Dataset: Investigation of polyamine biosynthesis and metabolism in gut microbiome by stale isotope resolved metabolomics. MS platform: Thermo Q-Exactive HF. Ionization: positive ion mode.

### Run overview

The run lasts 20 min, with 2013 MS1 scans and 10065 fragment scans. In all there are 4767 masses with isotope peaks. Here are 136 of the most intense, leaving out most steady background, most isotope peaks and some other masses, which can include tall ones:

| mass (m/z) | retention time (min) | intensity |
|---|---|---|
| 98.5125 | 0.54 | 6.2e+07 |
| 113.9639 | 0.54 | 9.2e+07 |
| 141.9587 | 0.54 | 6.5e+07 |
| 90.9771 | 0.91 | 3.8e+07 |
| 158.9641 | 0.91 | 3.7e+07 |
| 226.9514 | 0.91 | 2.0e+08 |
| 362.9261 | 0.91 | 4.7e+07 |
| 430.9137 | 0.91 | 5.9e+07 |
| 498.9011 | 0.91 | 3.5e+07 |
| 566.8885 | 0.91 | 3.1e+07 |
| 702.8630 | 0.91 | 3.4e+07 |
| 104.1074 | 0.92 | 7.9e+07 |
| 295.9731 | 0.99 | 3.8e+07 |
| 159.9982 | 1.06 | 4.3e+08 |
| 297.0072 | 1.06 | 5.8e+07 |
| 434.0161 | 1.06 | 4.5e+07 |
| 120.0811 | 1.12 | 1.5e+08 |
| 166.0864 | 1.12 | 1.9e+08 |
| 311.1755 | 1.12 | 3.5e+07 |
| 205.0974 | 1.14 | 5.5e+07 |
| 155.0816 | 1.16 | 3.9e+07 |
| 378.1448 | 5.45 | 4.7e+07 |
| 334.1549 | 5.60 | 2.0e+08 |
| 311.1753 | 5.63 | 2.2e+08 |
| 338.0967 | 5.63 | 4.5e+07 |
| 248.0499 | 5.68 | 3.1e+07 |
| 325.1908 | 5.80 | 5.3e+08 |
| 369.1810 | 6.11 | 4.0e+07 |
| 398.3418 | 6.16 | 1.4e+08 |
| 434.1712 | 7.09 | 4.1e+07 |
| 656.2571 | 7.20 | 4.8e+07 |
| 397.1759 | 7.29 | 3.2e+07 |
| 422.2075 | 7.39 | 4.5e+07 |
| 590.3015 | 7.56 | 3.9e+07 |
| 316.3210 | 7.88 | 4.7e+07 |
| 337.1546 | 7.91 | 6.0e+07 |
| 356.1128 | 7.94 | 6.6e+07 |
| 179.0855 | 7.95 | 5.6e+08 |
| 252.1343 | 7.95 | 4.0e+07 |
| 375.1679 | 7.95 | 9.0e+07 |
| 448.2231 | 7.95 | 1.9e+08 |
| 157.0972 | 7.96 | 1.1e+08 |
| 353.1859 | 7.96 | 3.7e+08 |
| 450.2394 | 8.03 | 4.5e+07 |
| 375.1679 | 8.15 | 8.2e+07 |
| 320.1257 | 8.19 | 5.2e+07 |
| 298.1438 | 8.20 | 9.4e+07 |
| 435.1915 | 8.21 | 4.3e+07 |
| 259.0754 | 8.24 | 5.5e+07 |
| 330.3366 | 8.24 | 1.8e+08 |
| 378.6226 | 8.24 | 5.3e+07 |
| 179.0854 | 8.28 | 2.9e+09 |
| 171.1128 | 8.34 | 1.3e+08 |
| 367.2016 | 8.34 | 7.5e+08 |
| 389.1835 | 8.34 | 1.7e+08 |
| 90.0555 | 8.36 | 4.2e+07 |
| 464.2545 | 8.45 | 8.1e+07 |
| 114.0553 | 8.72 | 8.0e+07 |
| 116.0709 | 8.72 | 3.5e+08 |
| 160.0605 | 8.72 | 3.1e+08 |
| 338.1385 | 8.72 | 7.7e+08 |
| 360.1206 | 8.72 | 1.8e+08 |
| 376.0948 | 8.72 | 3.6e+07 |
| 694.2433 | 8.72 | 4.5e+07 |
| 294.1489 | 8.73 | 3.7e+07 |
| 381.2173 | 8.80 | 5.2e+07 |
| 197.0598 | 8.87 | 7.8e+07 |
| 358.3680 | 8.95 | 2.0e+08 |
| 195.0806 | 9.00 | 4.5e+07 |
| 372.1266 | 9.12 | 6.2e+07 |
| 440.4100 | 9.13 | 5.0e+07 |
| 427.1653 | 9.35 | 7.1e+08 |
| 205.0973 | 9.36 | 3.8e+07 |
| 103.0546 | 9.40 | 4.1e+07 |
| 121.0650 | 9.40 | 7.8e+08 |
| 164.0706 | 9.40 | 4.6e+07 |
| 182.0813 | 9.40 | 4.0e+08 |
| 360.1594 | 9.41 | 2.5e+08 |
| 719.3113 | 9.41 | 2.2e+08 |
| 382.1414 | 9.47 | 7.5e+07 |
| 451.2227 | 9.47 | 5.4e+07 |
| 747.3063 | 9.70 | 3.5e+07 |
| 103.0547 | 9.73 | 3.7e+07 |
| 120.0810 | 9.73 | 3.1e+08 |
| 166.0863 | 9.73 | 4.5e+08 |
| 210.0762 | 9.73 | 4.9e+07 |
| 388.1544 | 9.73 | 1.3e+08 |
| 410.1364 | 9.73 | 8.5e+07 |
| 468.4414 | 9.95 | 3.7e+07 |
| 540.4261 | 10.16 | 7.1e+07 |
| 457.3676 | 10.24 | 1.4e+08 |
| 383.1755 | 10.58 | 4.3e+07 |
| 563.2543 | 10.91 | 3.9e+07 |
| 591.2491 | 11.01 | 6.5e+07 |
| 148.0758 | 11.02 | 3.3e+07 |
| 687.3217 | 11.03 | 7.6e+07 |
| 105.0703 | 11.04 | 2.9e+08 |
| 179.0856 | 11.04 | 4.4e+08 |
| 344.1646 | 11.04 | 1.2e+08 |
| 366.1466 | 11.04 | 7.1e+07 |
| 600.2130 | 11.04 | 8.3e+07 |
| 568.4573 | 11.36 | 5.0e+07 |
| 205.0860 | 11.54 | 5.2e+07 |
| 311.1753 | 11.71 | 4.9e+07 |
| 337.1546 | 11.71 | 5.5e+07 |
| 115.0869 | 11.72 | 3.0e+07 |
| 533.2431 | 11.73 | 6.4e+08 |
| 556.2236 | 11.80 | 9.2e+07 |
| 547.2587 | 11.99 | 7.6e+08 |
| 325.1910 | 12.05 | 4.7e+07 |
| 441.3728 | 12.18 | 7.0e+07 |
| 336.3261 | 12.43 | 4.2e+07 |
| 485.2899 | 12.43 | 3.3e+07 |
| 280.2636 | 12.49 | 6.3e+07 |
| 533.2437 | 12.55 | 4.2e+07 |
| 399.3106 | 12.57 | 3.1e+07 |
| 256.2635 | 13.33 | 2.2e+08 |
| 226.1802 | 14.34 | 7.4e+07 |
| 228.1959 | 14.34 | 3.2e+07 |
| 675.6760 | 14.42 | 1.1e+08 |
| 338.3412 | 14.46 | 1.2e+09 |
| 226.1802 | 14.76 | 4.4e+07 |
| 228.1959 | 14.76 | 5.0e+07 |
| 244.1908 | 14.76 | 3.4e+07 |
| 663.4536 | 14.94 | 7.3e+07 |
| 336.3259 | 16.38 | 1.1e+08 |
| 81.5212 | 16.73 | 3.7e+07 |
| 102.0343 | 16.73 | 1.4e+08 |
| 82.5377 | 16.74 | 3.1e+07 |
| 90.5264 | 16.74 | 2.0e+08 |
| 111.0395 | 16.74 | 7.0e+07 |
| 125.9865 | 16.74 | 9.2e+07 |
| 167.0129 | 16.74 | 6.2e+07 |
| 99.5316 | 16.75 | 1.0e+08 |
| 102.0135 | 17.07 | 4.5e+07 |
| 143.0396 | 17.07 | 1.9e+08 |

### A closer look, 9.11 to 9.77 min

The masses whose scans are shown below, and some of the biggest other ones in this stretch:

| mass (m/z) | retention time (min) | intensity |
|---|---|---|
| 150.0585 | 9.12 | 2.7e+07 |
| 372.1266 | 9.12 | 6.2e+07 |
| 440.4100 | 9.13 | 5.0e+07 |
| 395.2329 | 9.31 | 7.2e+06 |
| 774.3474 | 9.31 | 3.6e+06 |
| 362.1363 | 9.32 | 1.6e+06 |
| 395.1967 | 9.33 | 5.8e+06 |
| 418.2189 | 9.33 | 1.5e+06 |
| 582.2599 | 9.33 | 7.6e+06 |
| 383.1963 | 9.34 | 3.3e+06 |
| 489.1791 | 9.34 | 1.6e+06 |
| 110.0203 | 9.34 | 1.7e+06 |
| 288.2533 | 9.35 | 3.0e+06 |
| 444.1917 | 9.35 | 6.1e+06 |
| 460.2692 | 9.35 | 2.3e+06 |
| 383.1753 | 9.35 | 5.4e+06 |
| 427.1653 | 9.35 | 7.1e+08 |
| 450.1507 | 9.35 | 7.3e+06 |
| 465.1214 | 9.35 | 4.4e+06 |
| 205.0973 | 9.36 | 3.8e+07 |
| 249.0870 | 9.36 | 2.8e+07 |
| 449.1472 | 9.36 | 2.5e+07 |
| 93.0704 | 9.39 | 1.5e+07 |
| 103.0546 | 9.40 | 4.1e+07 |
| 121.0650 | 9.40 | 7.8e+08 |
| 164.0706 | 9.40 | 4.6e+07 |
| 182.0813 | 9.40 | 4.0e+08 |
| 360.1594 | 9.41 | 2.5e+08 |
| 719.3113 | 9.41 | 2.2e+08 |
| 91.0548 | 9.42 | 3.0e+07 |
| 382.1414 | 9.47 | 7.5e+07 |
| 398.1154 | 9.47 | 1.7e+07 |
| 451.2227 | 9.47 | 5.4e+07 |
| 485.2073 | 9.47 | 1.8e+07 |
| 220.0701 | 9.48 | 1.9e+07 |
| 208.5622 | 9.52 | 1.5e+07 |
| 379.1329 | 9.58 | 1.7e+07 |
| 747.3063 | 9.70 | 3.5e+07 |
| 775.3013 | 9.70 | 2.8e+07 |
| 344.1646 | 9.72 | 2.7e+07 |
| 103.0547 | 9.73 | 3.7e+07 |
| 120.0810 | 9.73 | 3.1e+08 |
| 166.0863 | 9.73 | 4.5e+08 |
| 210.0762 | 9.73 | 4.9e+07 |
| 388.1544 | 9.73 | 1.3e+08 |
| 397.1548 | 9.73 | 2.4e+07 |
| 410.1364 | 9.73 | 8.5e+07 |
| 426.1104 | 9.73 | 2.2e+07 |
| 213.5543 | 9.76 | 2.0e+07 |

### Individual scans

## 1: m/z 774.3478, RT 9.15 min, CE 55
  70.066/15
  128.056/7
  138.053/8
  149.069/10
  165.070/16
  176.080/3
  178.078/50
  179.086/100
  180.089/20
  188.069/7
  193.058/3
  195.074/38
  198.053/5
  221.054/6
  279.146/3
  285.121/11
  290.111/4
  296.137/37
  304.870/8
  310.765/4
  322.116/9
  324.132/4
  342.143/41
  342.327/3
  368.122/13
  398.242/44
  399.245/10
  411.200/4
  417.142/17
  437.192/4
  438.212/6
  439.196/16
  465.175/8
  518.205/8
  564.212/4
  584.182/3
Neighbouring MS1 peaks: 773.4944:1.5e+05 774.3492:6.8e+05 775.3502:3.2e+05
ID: C42H49N5NaO8+; most likely C42H49N5O8 as [M+Na]+. No structure assigned. (p = 0.80).
Assigned peaks:
518.205 C27H28N5O6+
439.196 C21H28N4NaO5+
417.142 C19H21N4O7+
398.242 C18H32N5O5+
368.122 C14H18N5O7+
322.116 C13H16N5O5+
221.054 C8H10N2NaO4+
188.069 C9H11NNaO2+
179.086 C14H11+
178.078 C14H10+•
165.070 C13H9+
149.069 C6H10N2NaO+
138.053 C5H9NNaO2+
70.066 C4H8N+

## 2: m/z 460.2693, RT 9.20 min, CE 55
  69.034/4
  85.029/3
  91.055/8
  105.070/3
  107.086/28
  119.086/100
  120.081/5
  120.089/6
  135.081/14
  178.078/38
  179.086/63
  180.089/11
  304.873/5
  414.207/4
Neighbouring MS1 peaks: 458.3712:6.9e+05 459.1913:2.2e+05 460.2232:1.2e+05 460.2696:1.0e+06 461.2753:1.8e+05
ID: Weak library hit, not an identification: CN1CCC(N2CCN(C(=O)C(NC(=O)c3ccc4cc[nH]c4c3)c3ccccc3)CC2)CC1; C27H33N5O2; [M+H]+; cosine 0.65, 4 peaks. No formula scored well. Low-mass fragments fit 135.081 C9H11O+, 119.086 C9H11+, 107.086 C8H11+, 91.055 C7H7+.

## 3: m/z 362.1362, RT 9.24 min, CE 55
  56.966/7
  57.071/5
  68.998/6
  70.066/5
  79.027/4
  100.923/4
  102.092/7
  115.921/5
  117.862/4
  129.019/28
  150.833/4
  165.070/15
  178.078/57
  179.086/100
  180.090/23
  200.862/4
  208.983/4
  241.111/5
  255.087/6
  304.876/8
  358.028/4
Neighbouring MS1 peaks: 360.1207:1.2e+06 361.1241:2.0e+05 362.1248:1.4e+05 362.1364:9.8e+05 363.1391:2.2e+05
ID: The ion is C20H21NNaO4+. Another ion of the same compound would help confirm this. (p = 0.97).
Assigned peaks:
179.086 C14H11+
178.078 C14H10+•
165.070 C13H9+
129.019 C5H5O4+
102.092 C5H12NO+
70.066 C4H8N+
68.998 C3HO2+
57.071 C4H9+

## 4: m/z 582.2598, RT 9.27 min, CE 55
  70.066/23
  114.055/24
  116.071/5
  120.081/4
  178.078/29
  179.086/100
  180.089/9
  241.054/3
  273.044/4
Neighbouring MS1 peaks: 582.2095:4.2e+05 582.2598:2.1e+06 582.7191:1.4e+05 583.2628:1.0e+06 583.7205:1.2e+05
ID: Ion formula probably C34H36N3O6+. (p = 0.72).
Assigned peaks:
179.086 C14H11+
178.078 C14H10+•
116.071 C5H10NO2+
114.055 C5H8NO2+
70.066 C4H8N+

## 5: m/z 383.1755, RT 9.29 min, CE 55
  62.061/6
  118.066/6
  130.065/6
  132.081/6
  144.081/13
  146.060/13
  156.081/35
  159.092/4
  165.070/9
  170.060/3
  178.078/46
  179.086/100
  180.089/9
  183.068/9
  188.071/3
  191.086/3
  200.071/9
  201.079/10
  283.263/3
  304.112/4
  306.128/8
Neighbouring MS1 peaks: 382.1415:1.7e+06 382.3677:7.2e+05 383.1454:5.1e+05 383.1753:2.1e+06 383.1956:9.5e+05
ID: C25H23N2O2+; most likely C25H22N2O2 as [M+H]+. No structure assigned. (p = 0.78). Likely class: Fluorenes.
Assigned peaks:
200.071 C12H10NO2+
179.086 C14H11+
178.078 C14H10+•
165.070 C13H9+
156.081 C11H10N+
146.060 C9H8NO+
144.081 C10H10N+
132.081 C9H10N+
130.065 C9H8N+
118.066 C8H8N+
62.061 C2H8NO+

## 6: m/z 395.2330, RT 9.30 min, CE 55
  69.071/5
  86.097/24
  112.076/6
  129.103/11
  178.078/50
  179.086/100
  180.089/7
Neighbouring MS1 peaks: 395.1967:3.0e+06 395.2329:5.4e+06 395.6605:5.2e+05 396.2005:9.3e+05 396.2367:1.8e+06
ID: The ion is C24H31N2O3+. (p = 0.94). Likely class: Fluorenes.
Assigned peaks:
179.086 C14H11+
178.078 C14H10+•
129.103 C6H13N2O+
112.076 C6H10NO+
86.097 C5H12N+
69.071 C5H9+

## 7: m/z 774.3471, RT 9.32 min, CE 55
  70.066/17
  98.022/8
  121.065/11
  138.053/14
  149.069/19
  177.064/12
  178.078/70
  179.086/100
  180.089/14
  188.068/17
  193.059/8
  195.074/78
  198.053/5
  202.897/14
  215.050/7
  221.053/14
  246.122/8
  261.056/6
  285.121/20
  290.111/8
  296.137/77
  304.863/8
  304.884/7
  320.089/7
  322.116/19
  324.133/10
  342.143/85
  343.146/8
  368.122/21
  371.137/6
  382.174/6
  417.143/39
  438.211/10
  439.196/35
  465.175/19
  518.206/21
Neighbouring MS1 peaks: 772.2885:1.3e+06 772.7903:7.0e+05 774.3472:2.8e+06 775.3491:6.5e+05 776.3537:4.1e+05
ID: C42H49N5NaO8+; most likely C42H49N5O8 as [M+Na]+. No structure assigned. (p = 0.80).
Assigned peaks:
439.196 C21H28N4NaO5+
438.211 C20H33NNaO8+
382.174 C16H24N5O6+
371.137 C18H19N4O5+
342.143 C13H20N5O6+
324.133 C16H19N3NaO3+
322.116 C13H16N5O5+
320.089 C14H14N3O6+
285.121 C11H17N4O5+
261.056 C17H9O3+
246.122 C11H17N3NaO2+
221.053 C5H9N4O6+
198.053 C10H9NNaO2+
195.074 C7H12N2NaO3+
193.059 C7H10N2NaO3+
188.068 C9H11NNaO2+
179.086 C14H11+
178.078 C14H10+•
177.064 C7H10N2NaO2+
149.069 C6H10N2NaO+
138.053 C5H9NNaO2+
121.065 C8H9O+
98.022 C2H5NNaO2+
70.066 C4H8N+

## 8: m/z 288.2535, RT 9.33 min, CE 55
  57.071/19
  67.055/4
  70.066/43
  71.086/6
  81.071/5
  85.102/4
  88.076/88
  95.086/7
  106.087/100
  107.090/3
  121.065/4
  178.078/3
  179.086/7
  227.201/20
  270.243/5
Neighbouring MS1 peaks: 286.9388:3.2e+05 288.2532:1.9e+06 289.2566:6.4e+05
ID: C16H33NO3, seen as [M+H]+. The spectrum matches Lauryl diethanolamide, N(CCO)(CCO)C(=O)CCCCCCCCCCC (MSI level 2). The spectrum does not place double bonds or branches. Class: Lipids and lipid-like molecules > Fatty Acyls.
Assigned peaks:
227.201 C14H27O2+
106.087 C4H12NO2+
95.086 C7H11+
88.076 C4H10NO+
81.071 C6H9+
71.086 C5H11+
70.066 C4H8N+
67.055 C5H7+
57.071 C4H9+

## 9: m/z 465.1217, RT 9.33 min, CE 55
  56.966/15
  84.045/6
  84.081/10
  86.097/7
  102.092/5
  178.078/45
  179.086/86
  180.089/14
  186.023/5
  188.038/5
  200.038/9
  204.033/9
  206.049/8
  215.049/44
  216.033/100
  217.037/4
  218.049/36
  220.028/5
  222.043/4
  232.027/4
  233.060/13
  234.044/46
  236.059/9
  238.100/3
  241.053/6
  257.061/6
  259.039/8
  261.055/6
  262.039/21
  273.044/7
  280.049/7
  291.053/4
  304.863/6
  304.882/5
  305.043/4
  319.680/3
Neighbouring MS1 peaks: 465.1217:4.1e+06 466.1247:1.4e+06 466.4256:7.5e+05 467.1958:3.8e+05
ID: Likely O=C(NC(Cc1c[nH]c2ccccc12)C(=O)O)OCC1c2ccccc2-c2ccccc21 (C26H22N2O4, [M+K]+). (p = 0.82). Likely class: Fluorenes. Another ion of the same compound would help confirm this.
Assigned peaks:
273.044 C15H10KN2O+
179.086 C14H11+
178.078 C14H10+•
102.092 C5H12NO+
86.097 C5H12N+
84.081 C5H10N+
84.045 C4H6NO+

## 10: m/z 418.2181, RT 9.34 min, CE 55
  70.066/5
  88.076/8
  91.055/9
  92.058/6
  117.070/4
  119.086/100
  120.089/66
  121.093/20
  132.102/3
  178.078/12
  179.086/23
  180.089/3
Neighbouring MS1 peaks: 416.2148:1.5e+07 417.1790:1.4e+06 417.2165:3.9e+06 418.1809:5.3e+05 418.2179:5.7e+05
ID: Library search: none. No formula scored well. Low-mass fragments fit 119.086 C9H11+, 91.055 C7H7+, 88.076 C4H10NO+.

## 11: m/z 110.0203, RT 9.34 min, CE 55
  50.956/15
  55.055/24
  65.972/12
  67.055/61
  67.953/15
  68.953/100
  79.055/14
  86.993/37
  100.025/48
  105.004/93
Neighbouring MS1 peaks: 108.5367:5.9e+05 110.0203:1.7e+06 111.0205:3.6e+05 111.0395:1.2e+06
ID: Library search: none. No formula scored well.

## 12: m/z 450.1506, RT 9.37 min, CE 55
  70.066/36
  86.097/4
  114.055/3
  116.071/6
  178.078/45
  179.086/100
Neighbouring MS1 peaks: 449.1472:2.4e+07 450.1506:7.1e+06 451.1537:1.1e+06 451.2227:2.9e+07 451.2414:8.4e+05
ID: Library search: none. No formula scored well. Low-mass fragments fit 116.071 C5H10NO2+, 70.066 C4H8N+.

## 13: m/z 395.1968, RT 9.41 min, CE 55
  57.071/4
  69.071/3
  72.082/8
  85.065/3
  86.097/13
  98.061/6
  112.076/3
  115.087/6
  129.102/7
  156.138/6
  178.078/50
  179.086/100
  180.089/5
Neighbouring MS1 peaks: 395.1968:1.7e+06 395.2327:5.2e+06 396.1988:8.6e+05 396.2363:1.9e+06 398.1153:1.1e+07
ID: C23H27N2O4+; most likely C23H26N2O4 as [M+H]+. No structure assigned. (p = 0.75) Likely class: Fluorenes. The spectrum may be mixed.
Assigned peaks:
179.086 C14H11+
178.078 C14H10+•
156.138 C9H18NO+
129.102 C6H13N2O+
115.087 C5H11N2O+
98.061 C5H8NO+
86.097 C5H12N+
72.082 C4H10N+

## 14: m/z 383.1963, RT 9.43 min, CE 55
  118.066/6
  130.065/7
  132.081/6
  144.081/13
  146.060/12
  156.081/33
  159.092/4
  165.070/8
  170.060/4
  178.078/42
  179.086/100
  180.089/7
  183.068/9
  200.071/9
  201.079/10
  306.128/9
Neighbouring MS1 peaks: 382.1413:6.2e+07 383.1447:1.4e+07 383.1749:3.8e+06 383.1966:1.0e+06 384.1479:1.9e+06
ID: C22H27N2O4+; most likely C22H26N2O4 as [M+H]+. No structure assigned. (p = 0.81) The spectrum may be mixed.
Assigned peaks:
200.071 C12H10NO2+
179.086 C14H11+
178.078 C14H10+•
170.060 C11H8NO+
165.070 C13H9+
156.081 C11H10N+
146.060 C9H8NO+
144.081 C10H10N+
132.081 C9H10N+
130.065 C9H8N+
118.066 C8H8N+
Structure candidates for C22H26N2O4 [M+H]+, most likely first:
CC(C)(C)OC(=O)C(CN)NC(=O)OCC1c2ccccc2-c2ccccc21, p=14%
CC(C)(C)OC(=O)C(N)CNC(=O)OCC1c2ccccc2-c2ccccc21, p=5%
other, p=81%

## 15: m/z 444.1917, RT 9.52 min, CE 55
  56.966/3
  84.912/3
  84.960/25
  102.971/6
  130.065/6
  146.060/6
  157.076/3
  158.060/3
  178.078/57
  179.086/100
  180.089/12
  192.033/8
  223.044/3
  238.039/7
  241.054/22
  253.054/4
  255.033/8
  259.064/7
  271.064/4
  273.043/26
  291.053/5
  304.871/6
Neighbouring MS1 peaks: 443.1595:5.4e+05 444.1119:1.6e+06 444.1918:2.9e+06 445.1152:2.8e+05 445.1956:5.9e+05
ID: Comes out with scan 9, and the two masses fit one molecule, C26H22N2O4, as [M+K]+ there and [M+NH4]+ here. [M+NH4]+ of C26H22N2O4; probably O=C(NC(Cc1c[nH]c2ccccc12)C(=O)O)OCC1c2ccccc2-c2ccccc21 or a near isomer. (p = 0.76).
Assigned peaks:
179.086 C14H11+
178.078 C14H10+•
146.060 C9H8NO+
130.065 C9H8N+
Structure candidates for C26H22N2O4 [M+NH4]+, most likely first:
O=C(NC(Cc1c[nH]c2ccccc12)C(=O)O)OCC1c2ccccc2-c2ccccc21, p=42%
NC(Cc1cn(C(=O)OCC2c3ccccc3-c3ccccc32)c2ccccc12)C(=O)O, p=5%
NC(Cc1c[nH]c2ccccc12)(C(=O)O)C(=O)OCC1c2ccccc2-c2ccccc21, p=3%
other, p=50%

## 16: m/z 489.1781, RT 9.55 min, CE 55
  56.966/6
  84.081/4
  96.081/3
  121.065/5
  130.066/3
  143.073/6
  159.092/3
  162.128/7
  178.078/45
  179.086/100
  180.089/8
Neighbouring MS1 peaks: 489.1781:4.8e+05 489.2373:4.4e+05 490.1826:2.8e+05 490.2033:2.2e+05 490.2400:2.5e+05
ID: C26H30KN2O5+; most likely C26H30N2O5 as [M+K]+. No structure assigned. Another ion of the same compound would help confirm this. (p = 0.75).
Assigned peaks:
179.086 C14H11+
178.078 C14H10+•
162.128 C11H16N+
121.065 C8H9O+
84.081 C5H10N+

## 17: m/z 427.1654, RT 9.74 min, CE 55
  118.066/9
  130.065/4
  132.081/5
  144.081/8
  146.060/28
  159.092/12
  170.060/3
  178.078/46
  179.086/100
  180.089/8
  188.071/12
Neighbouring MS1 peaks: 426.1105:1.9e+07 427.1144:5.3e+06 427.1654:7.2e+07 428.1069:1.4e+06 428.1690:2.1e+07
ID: This mass peaks at the same time as that of scan 9, and the two masses fit one molecule, C26H22N2O4, as [M+K]+ there and [M+H]+ here. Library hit: c1cccc2c(CC(NC(=O)OCC3c4ccccc4-c4ccccc43)C(=O)O)c[nH]c12; C26H22N2O4; [M+H]+.
Assigned peaks:
188.071 C11H10NO2+
179.086 C14H11+
178.078 C14H10+•
170.060 C11H8NO+
159.092 C10H11N2+ tryptophan immonium
146.060 C9H8NO+
144.081 C10H10N+
132.081 C9H10N+
130.065 C9H8N+ indolylmethyl (quinolinium)
118.066 C8H8N+

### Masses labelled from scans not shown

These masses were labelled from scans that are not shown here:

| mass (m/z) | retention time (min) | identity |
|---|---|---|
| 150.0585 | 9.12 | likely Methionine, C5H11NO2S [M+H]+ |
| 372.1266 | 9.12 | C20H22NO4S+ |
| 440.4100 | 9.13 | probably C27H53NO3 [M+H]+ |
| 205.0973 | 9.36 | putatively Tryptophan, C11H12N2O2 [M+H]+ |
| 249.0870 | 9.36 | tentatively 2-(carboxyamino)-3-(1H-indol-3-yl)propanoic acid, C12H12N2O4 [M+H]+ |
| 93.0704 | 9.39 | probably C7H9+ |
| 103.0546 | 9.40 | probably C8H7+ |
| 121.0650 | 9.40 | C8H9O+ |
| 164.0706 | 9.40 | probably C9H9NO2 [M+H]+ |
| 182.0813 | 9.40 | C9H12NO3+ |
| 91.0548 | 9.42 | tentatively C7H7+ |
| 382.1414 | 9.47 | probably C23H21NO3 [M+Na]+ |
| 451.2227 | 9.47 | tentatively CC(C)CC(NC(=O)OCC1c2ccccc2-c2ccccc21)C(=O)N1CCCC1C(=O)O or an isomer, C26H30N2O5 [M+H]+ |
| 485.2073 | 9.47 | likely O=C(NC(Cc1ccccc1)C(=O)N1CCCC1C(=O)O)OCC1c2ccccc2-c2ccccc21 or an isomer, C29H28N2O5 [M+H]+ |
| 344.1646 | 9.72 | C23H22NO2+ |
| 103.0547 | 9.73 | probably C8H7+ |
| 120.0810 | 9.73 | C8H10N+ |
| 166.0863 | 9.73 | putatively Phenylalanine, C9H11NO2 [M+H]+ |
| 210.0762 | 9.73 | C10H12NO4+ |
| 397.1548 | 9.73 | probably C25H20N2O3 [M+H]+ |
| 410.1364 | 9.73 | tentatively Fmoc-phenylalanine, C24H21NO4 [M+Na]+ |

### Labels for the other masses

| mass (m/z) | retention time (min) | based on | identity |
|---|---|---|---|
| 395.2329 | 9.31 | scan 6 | C24H31N2O3+ |
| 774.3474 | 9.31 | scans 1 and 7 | probably C42H49N5O8 [M+Na]+ |
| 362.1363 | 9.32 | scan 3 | probably C20H21NNaO4+ |
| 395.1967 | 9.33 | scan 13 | probably C23H26N2O4 [M+H]+ (the spectrum may be mixed) |
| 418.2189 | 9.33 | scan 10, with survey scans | probably an isotope peak of 415.2115 |
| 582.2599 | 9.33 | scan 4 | tentatively C34H36N3O6+ |
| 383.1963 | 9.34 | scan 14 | probably C22H26N2O4 [M+H]+ (the spectrum may be mixed) |
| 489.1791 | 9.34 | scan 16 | probably C26H30N2O5 [M+K]+ |
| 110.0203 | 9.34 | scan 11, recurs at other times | unknown (perhaps background, or a peak's tail) |
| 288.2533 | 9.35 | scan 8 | putatively Lauryl diethanolamide or an isomer, C16H33NO3 [M+H]+, usually a lab contaminant |
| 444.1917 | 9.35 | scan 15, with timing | probably [M+NH4]+ of the molecule that gives 427.1653 (C26H22N2O4) |
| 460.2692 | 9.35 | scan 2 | unknown |
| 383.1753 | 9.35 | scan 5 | probably C25H22N2O2 [M+H]+ |
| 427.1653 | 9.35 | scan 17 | putatively O=C(NC(Cc1c[nH]c2ccccc12)C(=O)O)OCC1c2ccccc2-c2ccccc21, C26H22N2O4 [M+H]+ |
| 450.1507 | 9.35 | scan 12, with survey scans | probably an isotope peak of 449.1472 |
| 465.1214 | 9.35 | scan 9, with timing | probably [M+K]+ of the molecule that gives 427.1653 (C26H22N2O4) |
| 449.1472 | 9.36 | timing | probably [M+Na]+ of the molecule that gives 427.1653 (C26H22N2O4) |
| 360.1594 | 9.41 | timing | probably [M+H]+ of the molecule that gives 382.1414 (C23H21NO3) |
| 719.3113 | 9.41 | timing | probably [2M+H]+ of the molecule that gives 382.1414 (C23H21NO3) |
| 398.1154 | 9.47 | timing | probably [M+K]+ of the molecule that gives 382.1414 (C23H21NO3) |
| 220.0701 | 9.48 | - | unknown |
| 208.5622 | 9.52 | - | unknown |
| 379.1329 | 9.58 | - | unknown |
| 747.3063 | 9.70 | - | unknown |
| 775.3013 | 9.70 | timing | probably [2M+H]+ of the molecule that gives 410.1364 (tentatively Fmoc-phenylalanine) |
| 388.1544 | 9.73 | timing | probably [M+H]+ of the molecule that gives 410.1364 (tentatively Fmoc-phenylalanine) |
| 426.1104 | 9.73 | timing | probably [M+K]+ of the molecule that gives 410.1364 (tentatively Fmoc-phenylalanine) |
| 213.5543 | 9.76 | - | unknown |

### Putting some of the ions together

- At 9.35 min, 4 masses probably come from one molecule, putatively O=C(NC(Cc1c[nH]c2ccccc12)C(=O)O)OCC1c2ccccc2-c2ccccc21 (C26H22N2O4): 427.1653 [M+H]+, 449.1472 [M+Na]+, 444.1917 [M+NH4]+ and 465.1214 [M+K]+.
- At 9.47 min, 4 masses probably come from one molecule, C23H21NO3: 382.1414 [M+Na]+, 360.1594 [M+H]+, 398.1154 [M+K]+ and 719.3113 [2M+H]+.
- At 9.73 min, 4 masses probably come from one molecule, tentatively Fmoc-phenylalanine (C24H21NO4): 410.1364 [M+Na]+, 388.1544 [M+H]+, 426.1104 [M+K]+ and 775.3013 [2M+H]+.